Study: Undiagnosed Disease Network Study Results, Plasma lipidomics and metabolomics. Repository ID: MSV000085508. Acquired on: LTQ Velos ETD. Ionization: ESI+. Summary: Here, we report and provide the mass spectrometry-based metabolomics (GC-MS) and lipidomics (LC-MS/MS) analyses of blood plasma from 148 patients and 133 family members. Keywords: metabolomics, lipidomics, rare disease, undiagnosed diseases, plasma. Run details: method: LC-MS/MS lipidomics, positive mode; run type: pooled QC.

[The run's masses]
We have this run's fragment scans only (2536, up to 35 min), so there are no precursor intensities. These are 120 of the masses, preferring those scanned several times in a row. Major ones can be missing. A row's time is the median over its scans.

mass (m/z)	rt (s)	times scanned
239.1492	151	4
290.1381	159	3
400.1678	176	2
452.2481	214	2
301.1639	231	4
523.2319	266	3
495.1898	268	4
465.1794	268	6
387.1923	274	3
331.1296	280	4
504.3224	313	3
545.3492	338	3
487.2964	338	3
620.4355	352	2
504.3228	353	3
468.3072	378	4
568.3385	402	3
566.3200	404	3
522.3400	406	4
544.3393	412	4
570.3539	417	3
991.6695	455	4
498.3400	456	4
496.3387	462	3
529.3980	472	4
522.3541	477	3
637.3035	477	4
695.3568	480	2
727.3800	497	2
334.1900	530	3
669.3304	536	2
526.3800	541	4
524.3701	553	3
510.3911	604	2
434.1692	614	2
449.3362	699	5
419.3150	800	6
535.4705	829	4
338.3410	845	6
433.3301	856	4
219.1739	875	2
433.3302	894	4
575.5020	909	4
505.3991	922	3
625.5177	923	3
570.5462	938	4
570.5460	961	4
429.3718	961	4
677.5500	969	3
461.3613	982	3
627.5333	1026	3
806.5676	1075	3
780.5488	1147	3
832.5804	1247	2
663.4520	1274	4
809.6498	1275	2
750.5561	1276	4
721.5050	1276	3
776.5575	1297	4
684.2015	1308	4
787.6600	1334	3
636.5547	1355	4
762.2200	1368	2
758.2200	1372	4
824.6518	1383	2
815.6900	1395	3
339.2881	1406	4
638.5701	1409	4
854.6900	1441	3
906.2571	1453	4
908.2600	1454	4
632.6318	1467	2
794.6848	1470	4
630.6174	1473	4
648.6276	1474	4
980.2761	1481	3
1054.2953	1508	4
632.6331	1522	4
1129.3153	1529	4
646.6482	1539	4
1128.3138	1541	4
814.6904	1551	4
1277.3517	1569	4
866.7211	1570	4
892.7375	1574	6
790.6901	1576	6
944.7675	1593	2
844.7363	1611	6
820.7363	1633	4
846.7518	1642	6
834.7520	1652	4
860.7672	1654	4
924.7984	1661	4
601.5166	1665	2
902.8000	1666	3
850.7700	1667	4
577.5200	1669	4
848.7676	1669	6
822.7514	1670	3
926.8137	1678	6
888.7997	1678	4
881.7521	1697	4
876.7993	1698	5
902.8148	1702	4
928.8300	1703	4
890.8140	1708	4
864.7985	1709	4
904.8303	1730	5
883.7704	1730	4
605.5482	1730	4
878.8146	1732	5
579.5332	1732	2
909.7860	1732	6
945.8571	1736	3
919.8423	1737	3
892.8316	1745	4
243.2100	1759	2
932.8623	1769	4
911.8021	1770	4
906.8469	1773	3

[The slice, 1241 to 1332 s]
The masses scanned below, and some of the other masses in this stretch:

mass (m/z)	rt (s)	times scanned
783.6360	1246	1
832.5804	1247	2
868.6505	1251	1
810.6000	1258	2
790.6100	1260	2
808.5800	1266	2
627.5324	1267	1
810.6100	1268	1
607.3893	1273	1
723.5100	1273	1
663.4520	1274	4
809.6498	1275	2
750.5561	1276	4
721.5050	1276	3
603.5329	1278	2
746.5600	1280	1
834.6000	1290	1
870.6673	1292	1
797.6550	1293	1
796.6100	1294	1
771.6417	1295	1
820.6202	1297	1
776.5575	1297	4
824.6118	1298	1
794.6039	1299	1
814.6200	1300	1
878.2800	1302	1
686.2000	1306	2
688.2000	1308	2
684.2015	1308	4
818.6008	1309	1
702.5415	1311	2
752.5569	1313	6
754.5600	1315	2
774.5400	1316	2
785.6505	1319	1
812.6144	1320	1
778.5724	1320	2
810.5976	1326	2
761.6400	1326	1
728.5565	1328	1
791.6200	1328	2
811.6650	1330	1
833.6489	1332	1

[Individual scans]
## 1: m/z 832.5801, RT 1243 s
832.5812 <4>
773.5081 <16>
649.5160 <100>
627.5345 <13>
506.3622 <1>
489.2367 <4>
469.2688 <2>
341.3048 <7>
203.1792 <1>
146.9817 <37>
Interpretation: A weak lead: PC 38:4, C46H84NO8P, [M+Na]+.
Fragment ions: 146.9817 = C2H5NaO4P+; 341.3048 = C21H41O3+; 489.2367 = C25H39NaO6P+; 627.5345 = C41H71O4+; 773.5081 = C43H75NaO8P+ (loss of C3H9N); 832.5812 = C46H84NNaO8P+ (precursor)

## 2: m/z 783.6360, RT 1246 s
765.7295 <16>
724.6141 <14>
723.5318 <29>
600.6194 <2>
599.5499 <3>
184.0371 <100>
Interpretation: Likely formula C45H87N2O6P ([M+H]+, ion C45H88N2O6P+). A better scan would help confirm this.
Fragment ions: 184.0371 = C4H11NO5P+

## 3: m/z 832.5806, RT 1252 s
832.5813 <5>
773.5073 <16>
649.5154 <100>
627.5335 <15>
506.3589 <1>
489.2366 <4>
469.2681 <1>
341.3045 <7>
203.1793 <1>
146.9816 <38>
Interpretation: A weak lead: PC 38:4, C46H84NO8P, [M+Na]+.
Fragment ions: 146.9816 = C2H5NaO4P+; 341.3045 = C21H41O3+; 489.2366 = C25H39NaO6P+; 773.5073 = C43H75NaO8P+ (loss of C3H9N); 832.5813 = C46H84NNaO8P+ (precursor)

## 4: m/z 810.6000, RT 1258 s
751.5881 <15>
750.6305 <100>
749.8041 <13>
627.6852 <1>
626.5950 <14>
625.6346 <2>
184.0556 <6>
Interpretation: Best ion formula, uncertain: C46H85NO8P+. A better scan would help confirm this.

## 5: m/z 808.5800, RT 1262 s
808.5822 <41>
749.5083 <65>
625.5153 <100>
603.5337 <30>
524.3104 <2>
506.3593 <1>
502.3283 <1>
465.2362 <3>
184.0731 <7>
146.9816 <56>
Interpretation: Best ion formula, uncertain: C44H84NNaO8P+. Likely class: Glycerophospholipids.
Fragment ions: 146.9816 = C2H5NaO4P+; 749.5083 = C41H75NaO8P+ (loss of C3H9N); 808.5822 = C44H84NNaO8P+ (precursor)

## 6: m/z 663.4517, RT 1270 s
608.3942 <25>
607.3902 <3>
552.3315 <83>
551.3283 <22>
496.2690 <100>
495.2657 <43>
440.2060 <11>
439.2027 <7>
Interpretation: Likely Tris(2,4-di-tert-butylphenyl)phosphate, CC(C)(C)c1ccc(OP(=O)(Oc2ccc(C(C)(C)C)cc2C(C)(C)C)Oc2ccc(C(C)(C)C)cc2C(C)(C)C)c(C(C)(C)C)c1 (C42H63O4P, [M+H]+).

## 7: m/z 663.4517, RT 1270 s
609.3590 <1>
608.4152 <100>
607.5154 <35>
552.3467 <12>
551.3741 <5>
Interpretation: Likely Tris(2,4-di-tert-butylphenyl)phosphate, CC(C)(C)c1ccc(OP(=O)(Oc2ccc(C(C)(C)C)cc2C(C)(C)C)Oc2ccc(C(C)(C)C)cc2C(C)(C)C)c(C(C)(C)C)c1 (C42H63O4P, [M+H]+). Likely class: Organic phosphoric acids and derivatives. A better scan would help confirm this.
Ranked candidates for C42H63O4P [M+H]+: Tris(2,4-di-tert-butylphenyl)phosphate, CC(C)(C)c1ccc(OP(=O)(Oc2ccc(C(C)(C)C)cc2C(C)(C)C)Oc2ccc(C(C)(C)C)cc2C(C)(C)C)c(C(C)(C)C)c1, p=78%; other, p=22%

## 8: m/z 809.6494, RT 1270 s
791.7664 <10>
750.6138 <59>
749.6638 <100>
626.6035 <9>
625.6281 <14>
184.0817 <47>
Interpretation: Best ion formula, uncertain: C47H90N2O6P+. A better scan would help confirm this.

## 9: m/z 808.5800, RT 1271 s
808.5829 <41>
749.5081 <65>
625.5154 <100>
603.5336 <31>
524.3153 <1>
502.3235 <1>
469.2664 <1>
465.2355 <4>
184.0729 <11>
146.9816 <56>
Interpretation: Best ion formula, uncertain: C44H84NNaO8P+. Likely class: Glycerophospholipids.
Fragment ions: 146.9816 = C2H5NaO4P+; 465.2355 = C23H39NaO6P+; 749.5081 = C41H75NaO8P+ (loss of C3H9N); 808.5829 = C44H84NNaO8P+ (precursor)

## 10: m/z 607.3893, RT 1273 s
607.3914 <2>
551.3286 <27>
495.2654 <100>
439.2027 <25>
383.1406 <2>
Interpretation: Likely formula C38H55O4P ([M+H]+, ion C38H56O4P+). Likely class: Organic phosphoric acids and derivatives.
Fragment ions: 439.2027 = C26H32O4P+; 495.2654 = C30H40O4P+; 551.3286 = C34H48O4P+ (loss of C4H8); 607.3914 = C38H56O4P+ (precursor)
Ranked candidates for C38H55O4P [M+H]+: CC(C)(C)c1ccc(OP(=O)(Oc2ccc(C(C)(C)C)cc2C(C)(C)C)Oc2ccc(C(C)(C)C)cc2C(C)(C)C)cc1 (in silico), p=16%; (2-tert-butylphenyl) bis(2,4-ditert-butylphenyl) phosphate, CC(C)(C)c1ccc(OP(=O)(Oc2ccccc2C(C)(C)C)Oc2ccc(C(C)(C)C)cc2C(C)(C)C)c(C(C)(C)C)c1, p=4%; other, p=80%

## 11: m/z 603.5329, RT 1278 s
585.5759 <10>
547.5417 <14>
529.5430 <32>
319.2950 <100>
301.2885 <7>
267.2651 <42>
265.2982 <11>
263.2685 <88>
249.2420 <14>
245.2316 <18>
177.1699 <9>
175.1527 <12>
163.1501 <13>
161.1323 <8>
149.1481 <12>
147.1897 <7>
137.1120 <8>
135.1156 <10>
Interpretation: Best ion formula, uncertain: C39H71O4+.

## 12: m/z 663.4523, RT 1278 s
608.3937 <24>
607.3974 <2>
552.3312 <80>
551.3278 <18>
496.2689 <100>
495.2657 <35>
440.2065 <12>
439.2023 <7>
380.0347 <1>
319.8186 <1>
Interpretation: Likely Tris(2,4-di-tert-butylphenyl)phosphate, CC(C)(C)c1ccc(OP(=O)(Oc2ccc(C(C)(C)C)cc2C(C)(C)C)Oc2ccc(C(C)(C)C)cc2C(C)(C)C)c(C(C)(C)C)c1 (C42H63O4P, [M+H]+).

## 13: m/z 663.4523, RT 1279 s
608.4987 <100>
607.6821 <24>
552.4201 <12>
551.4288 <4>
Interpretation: Ion formula C42H64O4P+; adduct and structure open. A better scan would help confirm this. Much of the strong signal is not assigned to this ion.

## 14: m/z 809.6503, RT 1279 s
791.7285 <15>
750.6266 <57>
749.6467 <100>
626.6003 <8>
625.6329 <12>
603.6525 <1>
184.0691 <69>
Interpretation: A weak lead: SM 42:4;O2, C47H89N2O6P, [M+H]+.
Fragment ions: 749.6467 = C46H88NO4P+•; 750.6266 = C46H87O5P+•

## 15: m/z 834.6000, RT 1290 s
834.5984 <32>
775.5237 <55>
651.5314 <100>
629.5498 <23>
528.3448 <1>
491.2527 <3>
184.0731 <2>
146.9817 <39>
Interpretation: Best ion formula, uncertain: C46H86NNaO8P+. Likely class: Glycerophospholipids.
Fragment ions: 146.9817 = C2H5NaO4P+; 629.5498 = C41H73O4+; 775.5237 = C43H77NaO8P+ (loss of C3H9N); 834.5984 = C46H86NNaO8P+ (precursor)

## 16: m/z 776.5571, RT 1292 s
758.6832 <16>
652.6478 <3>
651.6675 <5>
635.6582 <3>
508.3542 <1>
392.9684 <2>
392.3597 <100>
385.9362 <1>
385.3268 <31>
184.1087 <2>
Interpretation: Ion formula C45H79NO7P+; adduct and structure open. A better scan would help confirm this.

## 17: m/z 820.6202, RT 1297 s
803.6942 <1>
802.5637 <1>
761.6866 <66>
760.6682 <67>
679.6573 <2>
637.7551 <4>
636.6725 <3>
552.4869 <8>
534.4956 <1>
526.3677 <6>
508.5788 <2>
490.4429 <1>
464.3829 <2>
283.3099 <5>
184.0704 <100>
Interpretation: Best ion formula, uncertain: C48H87NO7P+. Much of the strong signal is not assigned to this ion.

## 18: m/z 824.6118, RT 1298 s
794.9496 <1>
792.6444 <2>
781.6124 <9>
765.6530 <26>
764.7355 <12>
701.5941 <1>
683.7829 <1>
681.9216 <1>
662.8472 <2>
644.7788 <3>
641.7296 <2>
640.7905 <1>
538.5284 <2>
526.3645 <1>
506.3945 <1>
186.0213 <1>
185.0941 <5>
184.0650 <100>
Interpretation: Best ion formula, uncertain: C47H87NO8P+. A better scan would help confirm this.
Fragment ions: 185.0941 = C6H18O4P+; 781.6124 = C46H86O7P+ (loss of HNCO)

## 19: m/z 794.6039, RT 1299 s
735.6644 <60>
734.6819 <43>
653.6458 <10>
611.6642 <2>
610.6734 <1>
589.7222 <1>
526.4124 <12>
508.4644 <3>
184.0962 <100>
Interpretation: Best ion formula, uncertain: C46H85NO7P+.
Fragment ions: 184.0962 = C9H14NO3+

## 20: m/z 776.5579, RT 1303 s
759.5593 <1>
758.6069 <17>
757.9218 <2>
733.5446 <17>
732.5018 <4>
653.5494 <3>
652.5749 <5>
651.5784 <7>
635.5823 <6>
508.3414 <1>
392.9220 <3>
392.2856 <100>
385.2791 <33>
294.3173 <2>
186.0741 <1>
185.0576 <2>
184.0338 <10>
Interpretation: Best ion formula, uncertain: C45H79NO7P+. A better scan would help confirm this.

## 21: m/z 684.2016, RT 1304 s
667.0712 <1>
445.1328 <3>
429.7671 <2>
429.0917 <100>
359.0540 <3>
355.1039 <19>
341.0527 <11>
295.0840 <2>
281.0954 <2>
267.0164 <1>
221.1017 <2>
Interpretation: Reads as siloxane background ion. A better scan would help confirm this.

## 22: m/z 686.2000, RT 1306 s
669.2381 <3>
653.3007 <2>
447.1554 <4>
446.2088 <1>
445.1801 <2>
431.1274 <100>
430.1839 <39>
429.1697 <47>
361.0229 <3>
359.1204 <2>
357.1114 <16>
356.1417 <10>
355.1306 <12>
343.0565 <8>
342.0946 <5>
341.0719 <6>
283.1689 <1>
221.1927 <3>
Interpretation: Reads as siloxane background ion. A better scan would help confirm this.

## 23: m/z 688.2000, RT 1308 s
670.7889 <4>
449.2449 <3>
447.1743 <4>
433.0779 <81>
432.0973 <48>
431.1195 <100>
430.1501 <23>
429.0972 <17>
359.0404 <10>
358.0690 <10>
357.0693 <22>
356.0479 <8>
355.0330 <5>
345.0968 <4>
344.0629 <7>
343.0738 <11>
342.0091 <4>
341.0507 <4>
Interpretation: Candidate ion formulas, none certain: C36H34NO13+, score 0.42. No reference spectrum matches.

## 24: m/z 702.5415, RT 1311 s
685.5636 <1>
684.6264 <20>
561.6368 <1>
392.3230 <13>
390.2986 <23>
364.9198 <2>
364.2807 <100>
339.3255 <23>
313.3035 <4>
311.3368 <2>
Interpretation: Best ion formula, uncertain: C39H77NO7P+. A better scan would help confirm this.

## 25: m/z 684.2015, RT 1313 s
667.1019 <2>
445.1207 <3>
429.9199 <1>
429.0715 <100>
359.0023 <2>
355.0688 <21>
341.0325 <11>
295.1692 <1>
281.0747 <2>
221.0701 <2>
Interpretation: Reads as siloxane background ion. A better scan would help confirm this.

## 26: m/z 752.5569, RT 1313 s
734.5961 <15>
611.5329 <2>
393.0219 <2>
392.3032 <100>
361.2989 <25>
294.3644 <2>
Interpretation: Best ion formula, uncertain: C43H79NO7P+.

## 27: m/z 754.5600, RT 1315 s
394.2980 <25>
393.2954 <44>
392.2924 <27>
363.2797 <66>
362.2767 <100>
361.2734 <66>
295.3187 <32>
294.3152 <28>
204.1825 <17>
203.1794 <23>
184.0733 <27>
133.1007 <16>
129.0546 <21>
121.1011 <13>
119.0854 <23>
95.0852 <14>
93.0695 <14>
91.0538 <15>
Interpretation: By mass alone: 133.1007 C10H13+, 129.0546 C6H9O3+, 121.1011 C9H13+, 119.0854 C9H11+, 95.0852 C7H11+, 93.0695 C7H9+, 91.0538 C7H7+. No confident formula. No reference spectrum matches.

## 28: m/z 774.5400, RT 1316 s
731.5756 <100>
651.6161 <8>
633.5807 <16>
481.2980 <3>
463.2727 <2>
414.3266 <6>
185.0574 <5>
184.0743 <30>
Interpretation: Best ion formula, uncertain: C45H77NO7P+. A better scan would help confirm this.

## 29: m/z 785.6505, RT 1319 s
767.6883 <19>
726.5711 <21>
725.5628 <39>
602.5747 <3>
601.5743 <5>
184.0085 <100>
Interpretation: Best ion formula, uncertain: C45H90N2O6P+. A better scan would help confirm this.

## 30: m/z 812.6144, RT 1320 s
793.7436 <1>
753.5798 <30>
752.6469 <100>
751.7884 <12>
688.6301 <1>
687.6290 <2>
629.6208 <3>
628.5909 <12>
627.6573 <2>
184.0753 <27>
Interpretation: Ion formula C46H87NO8P+; adduct and structure open.

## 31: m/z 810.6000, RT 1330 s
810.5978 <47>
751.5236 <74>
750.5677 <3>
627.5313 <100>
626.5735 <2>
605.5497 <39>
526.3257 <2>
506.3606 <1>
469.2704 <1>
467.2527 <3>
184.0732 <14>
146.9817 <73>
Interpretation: Best ion formula, uncertain: C44H86NNaO8P+. A better scan would help confirm this.
Fragment ions: 146.9817 = C2H5NaO4P+; 605.5497 = C39H73O4+; 751.5236 = C41H77NaO8P+ (loss of C3H9N); 810.5978 = C44H86NNaO8P+ (precursor)

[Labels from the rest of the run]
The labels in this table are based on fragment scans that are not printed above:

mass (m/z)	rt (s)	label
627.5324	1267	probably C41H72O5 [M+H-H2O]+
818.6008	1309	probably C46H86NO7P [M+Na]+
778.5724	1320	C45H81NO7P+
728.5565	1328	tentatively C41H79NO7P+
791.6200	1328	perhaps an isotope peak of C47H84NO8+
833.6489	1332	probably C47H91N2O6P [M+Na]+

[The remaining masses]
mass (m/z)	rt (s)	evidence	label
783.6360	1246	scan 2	probably C45H87N2O6P [M+H]+
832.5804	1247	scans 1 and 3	tentatively PC 38:4, C46H84NO8P [M+Na]+
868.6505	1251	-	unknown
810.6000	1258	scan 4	tentatively C46H85NO8P+
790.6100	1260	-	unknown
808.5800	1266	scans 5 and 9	tentatively C44H84NNaO8P+
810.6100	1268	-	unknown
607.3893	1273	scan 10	probably C38H55O4P [M+H]+
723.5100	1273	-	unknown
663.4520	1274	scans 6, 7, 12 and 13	likely Tris(2,4-di-tert-butylphenyl)phosphate, C42H63O4P [M+H]+, usually a lab contaminant
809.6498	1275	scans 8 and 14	tentatively SM 42:4;O2, C47H89N2O6P [M+H]+
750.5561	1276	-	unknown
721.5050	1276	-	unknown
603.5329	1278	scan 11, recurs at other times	tentatively C39H71O4+ (perhaps background, or a peak's tail)
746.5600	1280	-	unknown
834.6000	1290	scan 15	tentatively C46H86NNaO8P+
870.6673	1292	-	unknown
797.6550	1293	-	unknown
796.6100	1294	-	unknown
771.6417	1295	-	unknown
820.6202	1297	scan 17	tentatively C48H87NO7P+ (the spectrum may be mixed)
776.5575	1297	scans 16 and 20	probably C45H79NO7P+
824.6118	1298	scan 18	tentatively C47H87NO8P+
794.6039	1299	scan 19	tentatively C46H85NO7P+
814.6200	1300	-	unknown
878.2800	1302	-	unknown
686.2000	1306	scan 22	probably a siloxane background ion
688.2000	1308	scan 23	unknown
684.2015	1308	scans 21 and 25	probably a siloxane background ion
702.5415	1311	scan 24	tentatively C39H77NO7P+
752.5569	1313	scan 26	tentatively C43H79NO7P+
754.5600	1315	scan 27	unknown
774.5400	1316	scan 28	tentatively C45H77NO7P+
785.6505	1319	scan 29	tentatively C45H90N2O6P+
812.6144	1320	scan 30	probably C46H87NO8P+
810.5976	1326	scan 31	tentatively C44H86NNaO8P+
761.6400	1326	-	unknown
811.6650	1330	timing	probably [M+H]+ of the molecule that gives 833.6489 (C47H91N2O6P)

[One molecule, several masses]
- At 1332 s, 2 masses probably come from one molecule, C47H91N2O6P: 833.6489 [M+Na]+ and 811.6650 [M+H]+.